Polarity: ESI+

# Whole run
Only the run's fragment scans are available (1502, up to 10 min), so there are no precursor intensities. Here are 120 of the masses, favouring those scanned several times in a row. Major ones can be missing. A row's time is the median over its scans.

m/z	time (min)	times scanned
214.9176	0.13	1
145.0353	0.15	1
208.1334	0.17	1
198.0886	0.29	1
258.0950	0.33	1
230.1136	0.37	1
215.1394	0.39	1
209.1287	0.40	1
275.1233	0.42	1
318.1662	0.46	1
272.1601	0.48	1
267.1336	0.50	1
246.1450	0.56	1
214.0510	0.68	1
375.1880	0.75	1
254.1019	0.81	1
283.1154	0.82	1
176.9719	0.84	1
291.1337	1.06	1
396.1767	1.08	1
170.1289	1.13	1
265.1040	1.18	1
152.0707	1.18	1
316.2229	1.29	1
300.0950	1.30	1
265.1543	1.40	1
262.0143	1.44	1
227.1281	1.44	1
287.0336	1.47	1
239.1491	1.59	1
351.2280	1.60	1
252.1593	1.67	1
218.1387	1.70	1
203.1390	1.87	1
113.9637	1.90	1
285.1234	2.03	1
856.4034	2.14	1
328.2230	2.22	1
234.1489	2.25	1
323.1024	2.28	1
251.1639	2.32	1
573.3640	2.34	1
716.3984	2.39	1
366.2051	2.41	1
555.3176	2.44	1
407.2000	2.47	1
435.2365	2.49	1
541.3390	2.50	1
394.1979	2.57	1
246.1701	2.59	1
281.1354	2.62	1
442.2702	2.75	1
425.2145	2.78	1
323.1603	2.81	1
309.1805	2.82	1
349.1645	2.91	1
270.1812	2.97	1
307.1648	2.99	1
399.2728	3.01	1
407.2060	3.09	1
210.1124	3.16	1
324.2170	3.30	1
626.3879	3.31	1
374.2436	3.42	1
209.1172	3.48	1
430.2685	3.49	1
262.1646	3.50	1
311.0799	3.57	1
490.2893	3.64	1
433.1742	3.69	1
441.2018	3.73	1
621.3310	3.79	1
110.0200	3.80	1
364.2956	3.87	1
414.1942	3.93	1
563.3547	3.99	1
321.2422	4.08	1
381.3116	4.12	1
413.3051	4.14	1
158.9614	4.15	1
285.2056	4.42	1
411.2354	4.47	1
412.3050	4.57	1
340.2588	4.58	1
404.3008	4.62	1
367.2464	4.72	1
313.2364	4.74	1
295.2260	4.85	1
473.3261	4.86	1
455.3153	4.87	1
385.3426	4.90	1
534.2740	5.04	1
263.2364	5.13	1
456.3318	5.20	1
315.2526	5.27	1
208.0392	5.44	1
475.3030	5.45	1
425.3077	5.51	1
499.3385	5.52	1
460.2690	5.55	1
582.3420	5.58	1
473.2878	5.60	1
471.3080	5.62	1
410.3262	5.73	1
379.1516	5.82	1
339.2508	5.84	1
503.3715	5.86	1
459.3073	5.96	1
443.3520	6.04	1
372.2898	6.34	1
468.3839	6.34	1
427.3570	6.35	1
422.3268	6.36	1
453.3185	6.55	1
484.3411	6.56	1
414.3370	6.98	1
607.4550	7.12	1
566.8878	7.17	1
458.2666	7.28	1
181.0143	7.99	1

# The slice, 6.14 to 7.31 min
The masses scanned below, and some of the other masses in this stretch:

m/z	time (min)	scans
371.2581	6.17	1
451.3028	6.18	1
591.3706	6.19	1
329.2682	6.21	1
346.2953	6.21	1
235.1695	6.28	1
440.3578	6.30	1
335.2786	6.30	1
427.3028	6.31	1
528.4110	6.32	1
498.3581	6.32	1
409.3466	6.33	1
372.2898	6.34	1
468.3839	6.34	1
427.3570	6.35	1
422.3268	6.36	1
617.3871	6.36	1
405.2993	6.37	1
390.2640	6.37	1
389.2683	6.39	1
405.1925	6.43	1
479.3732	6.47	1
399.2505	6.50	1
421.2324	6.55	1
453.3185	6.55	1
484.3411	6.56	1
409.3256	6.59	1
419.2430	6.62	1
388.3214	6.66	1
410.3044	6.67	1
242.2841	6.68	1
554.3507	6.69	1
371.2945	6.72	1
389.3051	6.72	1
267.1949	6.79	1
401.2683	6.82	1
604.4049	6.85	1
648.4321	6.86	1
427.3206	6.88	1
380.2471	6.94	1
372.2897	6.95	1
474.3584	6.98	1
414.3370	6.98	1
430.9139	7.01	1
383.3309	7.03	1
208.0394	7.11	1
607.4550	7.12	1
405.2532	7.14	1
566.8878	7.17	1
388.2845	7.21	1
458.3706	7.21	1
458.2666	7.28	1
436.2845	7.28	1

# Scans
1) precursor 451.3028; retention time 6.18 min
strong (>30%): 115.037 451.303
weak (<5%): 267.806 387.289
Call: Ion formula C24H44NaO6+; adduct and structure open.
Assigned peaks:
115.037 C3H8NaO3+
387.289 C23H40NaO3+ loss of CH2O2 + H2O
451.303 precursor

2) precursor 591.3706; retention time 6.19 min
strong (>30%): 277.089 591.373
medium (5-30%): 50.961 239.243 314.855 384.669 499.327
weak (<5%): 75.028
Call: Ranked ion formulas (unconfirmed): C34H55O6S+ 0.21. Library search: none.

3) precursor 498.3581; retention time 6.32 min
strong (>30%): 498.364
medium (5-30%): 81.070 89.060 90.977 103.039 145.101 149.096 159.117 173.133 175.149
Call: Low-mass fragments fit 173.133 C13H17+, 159.117 C12H15+, 149.096 C10H13O+, 145.101 C11H13+, 103.039 C4H7O3+, 89.060 C4H9O2+, 81.070 C6H9+. No formula scored well. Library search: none.

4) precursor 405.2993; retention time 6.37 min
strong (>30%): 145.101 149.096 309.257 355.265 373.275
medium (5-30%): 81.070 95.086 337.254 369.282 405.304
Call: [M+H]+ of C25H40O4. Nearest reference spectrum methyl (3alpha)-3-hydroxy-12-oxocholan-24-oate, COC(=O)CCC(C)C1CCC2C3CCC4CC(O)CCC4(C)C3CC(=O)C12C; the fit is partial, so an isomer is as likely. Belongs to Lipids and lipid-like molecules / Steroids and steroid derivatives.
Assigned peaks:
81.070 C6H9+
95.086 C7H11+
145.101 C11H13+
309.257 C23H33+
337.254 C24H33O+
355.265 C24H35O2+
373.275 C24H37O3+ loss of CH4O
405.304 precursor

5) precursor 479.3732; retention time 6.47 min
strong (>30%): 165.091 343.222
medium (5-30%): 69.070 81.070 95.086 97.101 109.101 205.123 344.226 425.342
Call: Likely formula C29H50O5 ([M+H]+, ion C29H51O5+). Likely class: Prenol lipids.
Assigned peaks:
69.070 C5H9+
81.070 C6H9+
95.086 C7H11+
97.101 C7H13+
109.101 C8H13+
165.091 C10H13O2+
205.123 C13H17O2+
425.342 C29H45O2+ loss of 3 H2O

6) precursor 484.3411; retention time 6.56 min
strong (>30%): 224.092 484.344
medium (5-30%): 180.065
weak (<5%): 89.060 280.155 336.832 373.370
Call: Ion formula probably C30H46NO4+.
Assigned peaks:
180.065 C9H10NO3+
224.092 C11H14NO4+
280.155 C15H22NO4+
484.344 precursor

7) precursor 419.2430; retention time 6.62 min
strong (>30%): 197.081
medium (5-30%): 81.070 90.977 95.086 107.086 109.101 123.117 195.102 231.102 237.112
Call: Ion formula C24H35O6+; adduct and structure open. Likely class: Prenol lipids.
Assigned peaks:
81.070 C6H9+
95.086 C7H11+
107.086 C8H11+
109.101 C8H13+
123.117 C9H15+
195.102 C11H15O3+
197.081 C10H13O4+
231.102 C14H15O3+ loss of C10H20O3
237.112 C13H17O4+ loss of C11H18O2

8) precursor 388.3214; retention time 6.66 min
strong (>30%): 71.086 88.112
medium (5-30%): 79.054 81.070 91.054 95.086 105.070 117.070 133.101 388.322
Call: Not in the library, but it fragments like *NCCCCC with * = one 20:4 acyl chain offset by +13.9793 = +O -H2. Formula C25H41NO2, [M+H]+. Reads as CH2 oxidized to a carbonyl. Treat the relationship as a lead only.
Assigned peaks:
71.086 C5H11+
79.054 C6H7+
81.070 C6H9+
88.112 C5H14N+
91.054 C7H7+
95.086 C7H11+
105.070 C8H9+
117.070 C9H9+
133.101 C10H13+
388.322 precursor

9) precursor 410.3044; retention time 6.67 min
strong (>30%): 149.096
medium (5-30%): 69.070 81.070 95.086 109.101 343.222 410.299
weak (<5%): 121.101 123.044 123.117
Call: Elutes with scan 8, and the two masses fit one molecule, C25H41NO2, as [M+H]+ there and [M+Na]+ here. Without that clue: Ranked ion formulas (unconfirmed): C27H40NO2+ 0.76. If C27H40NO2+: assigned product ions: 149.096 C10H13O+, 123.117 C9H15+, 123.044 C7H7O2+, 121.101 C9H13+, 109.101 C8H13+, 95.086 C7H11+, 81.070 C6H9+, 69.070 C5H9+. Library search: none.

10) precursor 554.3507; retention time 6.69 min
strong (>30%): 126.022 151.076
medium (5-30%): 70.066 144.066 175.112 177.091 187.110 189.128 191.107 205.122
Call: Ion formula C30H52NO6S+; adduct and structure open. Likely class: Prenol lipids.
Assigned peaks:
70.066 C4H8N+
126.022 C2H8NO3S+
144.066 C6H10NO3+
151.076 C9H11O2+
175.112 C12H15O+
177.091 C11H13O2+
189.128 C13H17O+
191.107 C12H15O2+
205.122 C13H17O2+

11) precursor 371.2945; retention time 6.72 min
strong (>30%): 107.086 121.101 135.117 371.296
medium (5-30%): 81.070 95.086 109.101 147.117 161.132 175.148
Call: Ion formula C25H39O2+; adduct and structure open. Likely class: Steroids and steroid derivatives.
Assigned peaks:
81.070 C6H9+
95.086 C7H11+
107.086 C8H11+
109.101 C8H13+
121.101 C9H13+
135.117 C10H15+
147.117 C11H15+
161.132 C12H17+
175.148 C13H19+ loss of C12H20O2
371.296 precursor

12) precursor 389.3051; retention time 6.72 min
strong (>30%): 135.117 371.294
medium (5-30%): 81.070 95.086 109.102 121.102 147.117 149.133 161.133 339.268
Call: Ion formula C25H41O3+; adduct and structure open.
Assigned peaks:
81.070 C6H9+
95.086 C7H11+
109.102 C8H13+
121.102 C9H13+
135.117 C10H15+
147.117 C11H15+
149.133 C11H17+
161.133 C12H17+
339.268 C24H35O+
371.294 C25H39O2+ loss of H2O

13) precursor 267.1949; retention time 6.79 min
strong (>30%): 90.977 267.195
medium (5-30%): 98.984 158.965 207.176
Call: Ion formula probably C16H27O3+. Another ion of the same compound would help confirm this.

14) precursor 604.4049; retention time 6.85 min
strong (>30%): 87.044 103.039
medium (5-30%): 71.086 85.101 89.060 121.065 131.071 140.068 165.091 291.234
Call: Likely formula C31H54O10 ([M+NH4]+, ion C31H58NO10+). Likely class: Phenol ethers.
Assigned peaks:
71.086 C5H11+
85.101 C6H13+
87.044 C4H7O2+
89.060 C4H9O2+
103.039 C4H7O3+
121.065 C8H9O+
131.071 C6H11O3+
165.091 C10H13O2+
Structure candidates for C31H54O10 [M+NH4]+, most likely first:
CCCCCCCCCc1ccc(OCCOCCOCCOCCOCCOCCOCCOCC(=O)O)cc1, p=0.50
CCC(C)CCC(CC)c1ccc(OCCOCCOCCOCCOCCOCCOCCOCC(=O)O)cc1, p=0.07
something else, p=0.43

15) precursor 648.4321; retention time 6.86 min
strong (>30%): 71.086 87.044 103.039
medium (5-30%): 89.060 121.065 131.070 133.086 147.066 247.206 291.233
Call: Likely formula C33H58O11 ([M+NH4]+, ion C33H62NO11+).
Assigned peaks:
71.086 C5H11+
87.044 C4H7O2+
89.060 C4H9O2+
103.039 C4H7O3+
121.065 C8H9O+
131.070 C6H11O3+
133.086 C6H13O3+
147.066 C6H11O4+
247.206 C17H27O+
291.233 C19H31O2+
Structure candidates for C33H58O11 [M+NH4]+, most likely first:
CCCCCCCCCc1ccc(OCCOCCOCCOCCOCCOCCOCCOCCOCC(=O)O)cc1 (in silico), p=0.11
CCC(C)CCC(CC)c1ccc(OCCOCCOCCOCCOCCOCCOCCOCCOCC(=O)O)cc1, p=0.05
something else, p=0.84

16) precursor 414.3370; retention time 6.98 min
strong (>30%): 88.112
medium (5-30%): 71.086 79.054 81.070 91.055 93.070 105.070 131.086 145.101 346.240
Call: Ion formula C27H44NO2+; adduct and structure open.
Assigned peaks:
71.086 C5H11+
79.054 C6H7+
81.070 C6H9+
88.112 C5H14N+
91.055 C7H7+
93.070 C7H9+
105.070 C8H9+
131.086 C10H11+
145.101 C11H13+

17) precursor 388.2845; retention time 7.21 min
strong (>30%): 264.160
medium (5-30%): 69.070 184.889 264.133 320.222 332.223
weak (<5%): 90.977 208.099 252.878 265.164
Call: Likely formula C24H37NO3 ([M+H]+, ion C24H38NO3+). Likely class: Prenol lipids.
Assigned peaks:
69.070 C5H9+
264.160 C15H22NO3+ loss of C9H16
320.222 C19H30NO3+ loss of C5H8
332.223 C20H30NO3+ loss of C4H8

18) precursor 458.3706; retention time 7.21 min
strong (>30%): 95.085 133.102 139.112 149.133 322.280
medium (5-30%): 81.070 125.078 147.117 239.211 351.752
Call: Likely formula C30H48O3 ([M+H]+, ion C30H49O3+). The selected precursor is its M+1 isotope peak.

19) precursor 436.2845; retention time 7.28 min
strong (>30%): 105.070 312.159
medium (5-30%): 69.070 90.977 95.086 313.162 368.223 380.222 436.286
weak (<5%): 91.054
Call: Likely formula C28H37NO3 ([M+H]+, ion C28H38NO3+).
Assigned peaks:
69.070 C5H9+
91.054 C7H7+
95.086 C7H11+
105.070 C8H9+
312.159 C19H22NO3+ loss of C9H16
368.223 C23H30NO3+ loss of C5H8
380.222 C24H30NO3+ loss of C4H8
436.286 precursor

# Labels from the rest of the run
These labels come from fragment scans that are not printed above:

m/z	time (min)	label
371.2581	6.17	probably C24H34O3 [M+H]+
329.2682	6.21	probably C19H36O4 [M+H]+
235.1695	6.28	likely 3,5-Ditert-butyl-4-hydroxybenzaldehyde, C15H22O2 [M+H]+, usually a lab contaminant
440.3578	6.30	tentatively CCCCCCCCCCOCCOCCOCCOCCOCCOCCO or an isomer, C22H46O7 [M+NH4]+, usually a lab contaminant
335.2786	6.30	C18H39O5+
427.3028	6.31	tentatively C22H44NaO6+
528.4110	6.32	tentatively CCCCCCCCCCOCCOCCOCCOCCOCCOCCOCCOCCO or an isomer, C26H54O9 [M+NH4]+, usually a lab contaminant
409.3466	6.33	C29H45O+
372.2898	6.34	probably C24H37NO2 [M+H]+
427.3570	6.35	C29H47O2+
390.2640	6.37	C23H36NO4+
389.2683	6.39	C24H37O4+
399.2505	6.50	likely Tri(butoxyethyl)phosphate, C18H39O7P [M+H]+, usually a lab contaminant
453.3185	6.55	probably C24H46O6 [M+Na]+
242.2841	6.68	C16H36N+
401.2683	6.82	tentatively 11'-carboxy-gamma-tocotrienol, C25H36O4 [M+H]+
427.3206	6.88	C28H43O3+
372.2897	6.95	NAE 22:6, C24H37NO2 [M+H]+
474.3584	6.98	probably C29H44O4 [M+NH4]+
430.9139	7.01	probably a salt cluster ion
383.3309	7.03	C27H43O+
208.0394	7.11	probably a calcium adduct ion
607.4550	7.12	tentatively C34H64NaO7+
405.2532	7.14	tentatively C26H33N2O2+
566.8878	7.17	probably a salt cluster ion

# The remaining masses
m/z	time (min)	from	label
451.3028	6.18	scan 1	C24H44NaO6+
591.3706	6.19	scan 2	not assigned
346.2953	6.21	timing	probably [M+NH4]+ of the molecule that gives 329.2682 (C19H36O4)
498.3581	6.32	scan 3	not assigned
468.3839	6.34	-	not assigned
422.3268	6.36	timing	probably [M+NH4]+ of the molecule that gives 405.2993 (C25H40O4)
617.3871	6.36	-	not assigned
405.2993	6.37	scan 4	tentatively methyl (3alpha)-3-hydroxy-12-oxocholan-24-oate or an isomer, C25H40O4 [M+H]+
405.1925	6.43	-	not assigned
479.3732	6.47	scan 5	probably C29H50O5 [M+H]+
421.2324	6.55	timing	probably [M+Na]+ of the molecule that gives 399.2505 (likely Tri(butoxyethyl)phosphate), usually a lab contaminant
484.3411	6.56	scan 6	tentatively C30H46NO4+
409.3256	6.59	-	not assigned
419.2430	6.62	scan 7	C24H35O6+
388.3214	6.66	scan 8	probably C25H41NO2 [M+H]+
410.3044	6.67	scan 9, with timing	probably [M+Na]+ of the molecule that gives 388.3214 (C25H41NO2)
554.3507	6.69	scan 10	C30H52NO6S+
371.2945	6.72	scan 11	C25H39O2+
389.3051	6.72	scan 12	C25H41O3+
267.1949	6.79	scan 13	tentatively C16H27O3+
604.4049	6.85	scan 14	probably C31H54O10 [M+NH4]+
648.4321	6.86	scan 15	probably C33H58O11 [M+NH4]+
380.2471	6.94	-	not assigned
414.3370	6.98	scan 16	C27H44NO2+
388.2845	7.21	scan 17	probably C24H37NO3 [M+H]+
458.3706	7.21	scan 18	perhaps an isotope peak of C30H49O3+
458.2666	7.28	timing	probably [M+Na]+ of the molecule that gives 436.2845 (C28H37NO3)
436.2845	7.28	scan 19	probably C28H37NO3 [M+H]+

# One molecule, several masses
- At 6.21 min, 2 masses probably come from one molecule, C19H36O4: 329.2682 [M+H]+ and 346.2953 [M+NH4]+.
- At 6.37 min, 2 masses probably come from one molecule, tentatively methyl (3alpha)-3-hydroxy-12-oxocholan-24-oate or an isomer (C25H40O4): 405.2993 [M+H]+ and 422.3268 [M+NH4]+.
- At 6.50 min, 2 masses probably come from one molecule, likely Tri(butoxyethyl)phosphate (C18H39O7P), usually a lab contaminant: 399.2505 [M+H]+ and 421.2324 [M+Na]+.
- At 6.66 min, 2 masses probably come from one molecule, C25H41NO2: 388.3214 [M+H]+ and 410.3044 [M+Na]+.
- At 7.28 min, 2 masses probably come from one molecule, C28H37NO3: 436.2845 [M+H]+ and 458.2666 [M+Na]+.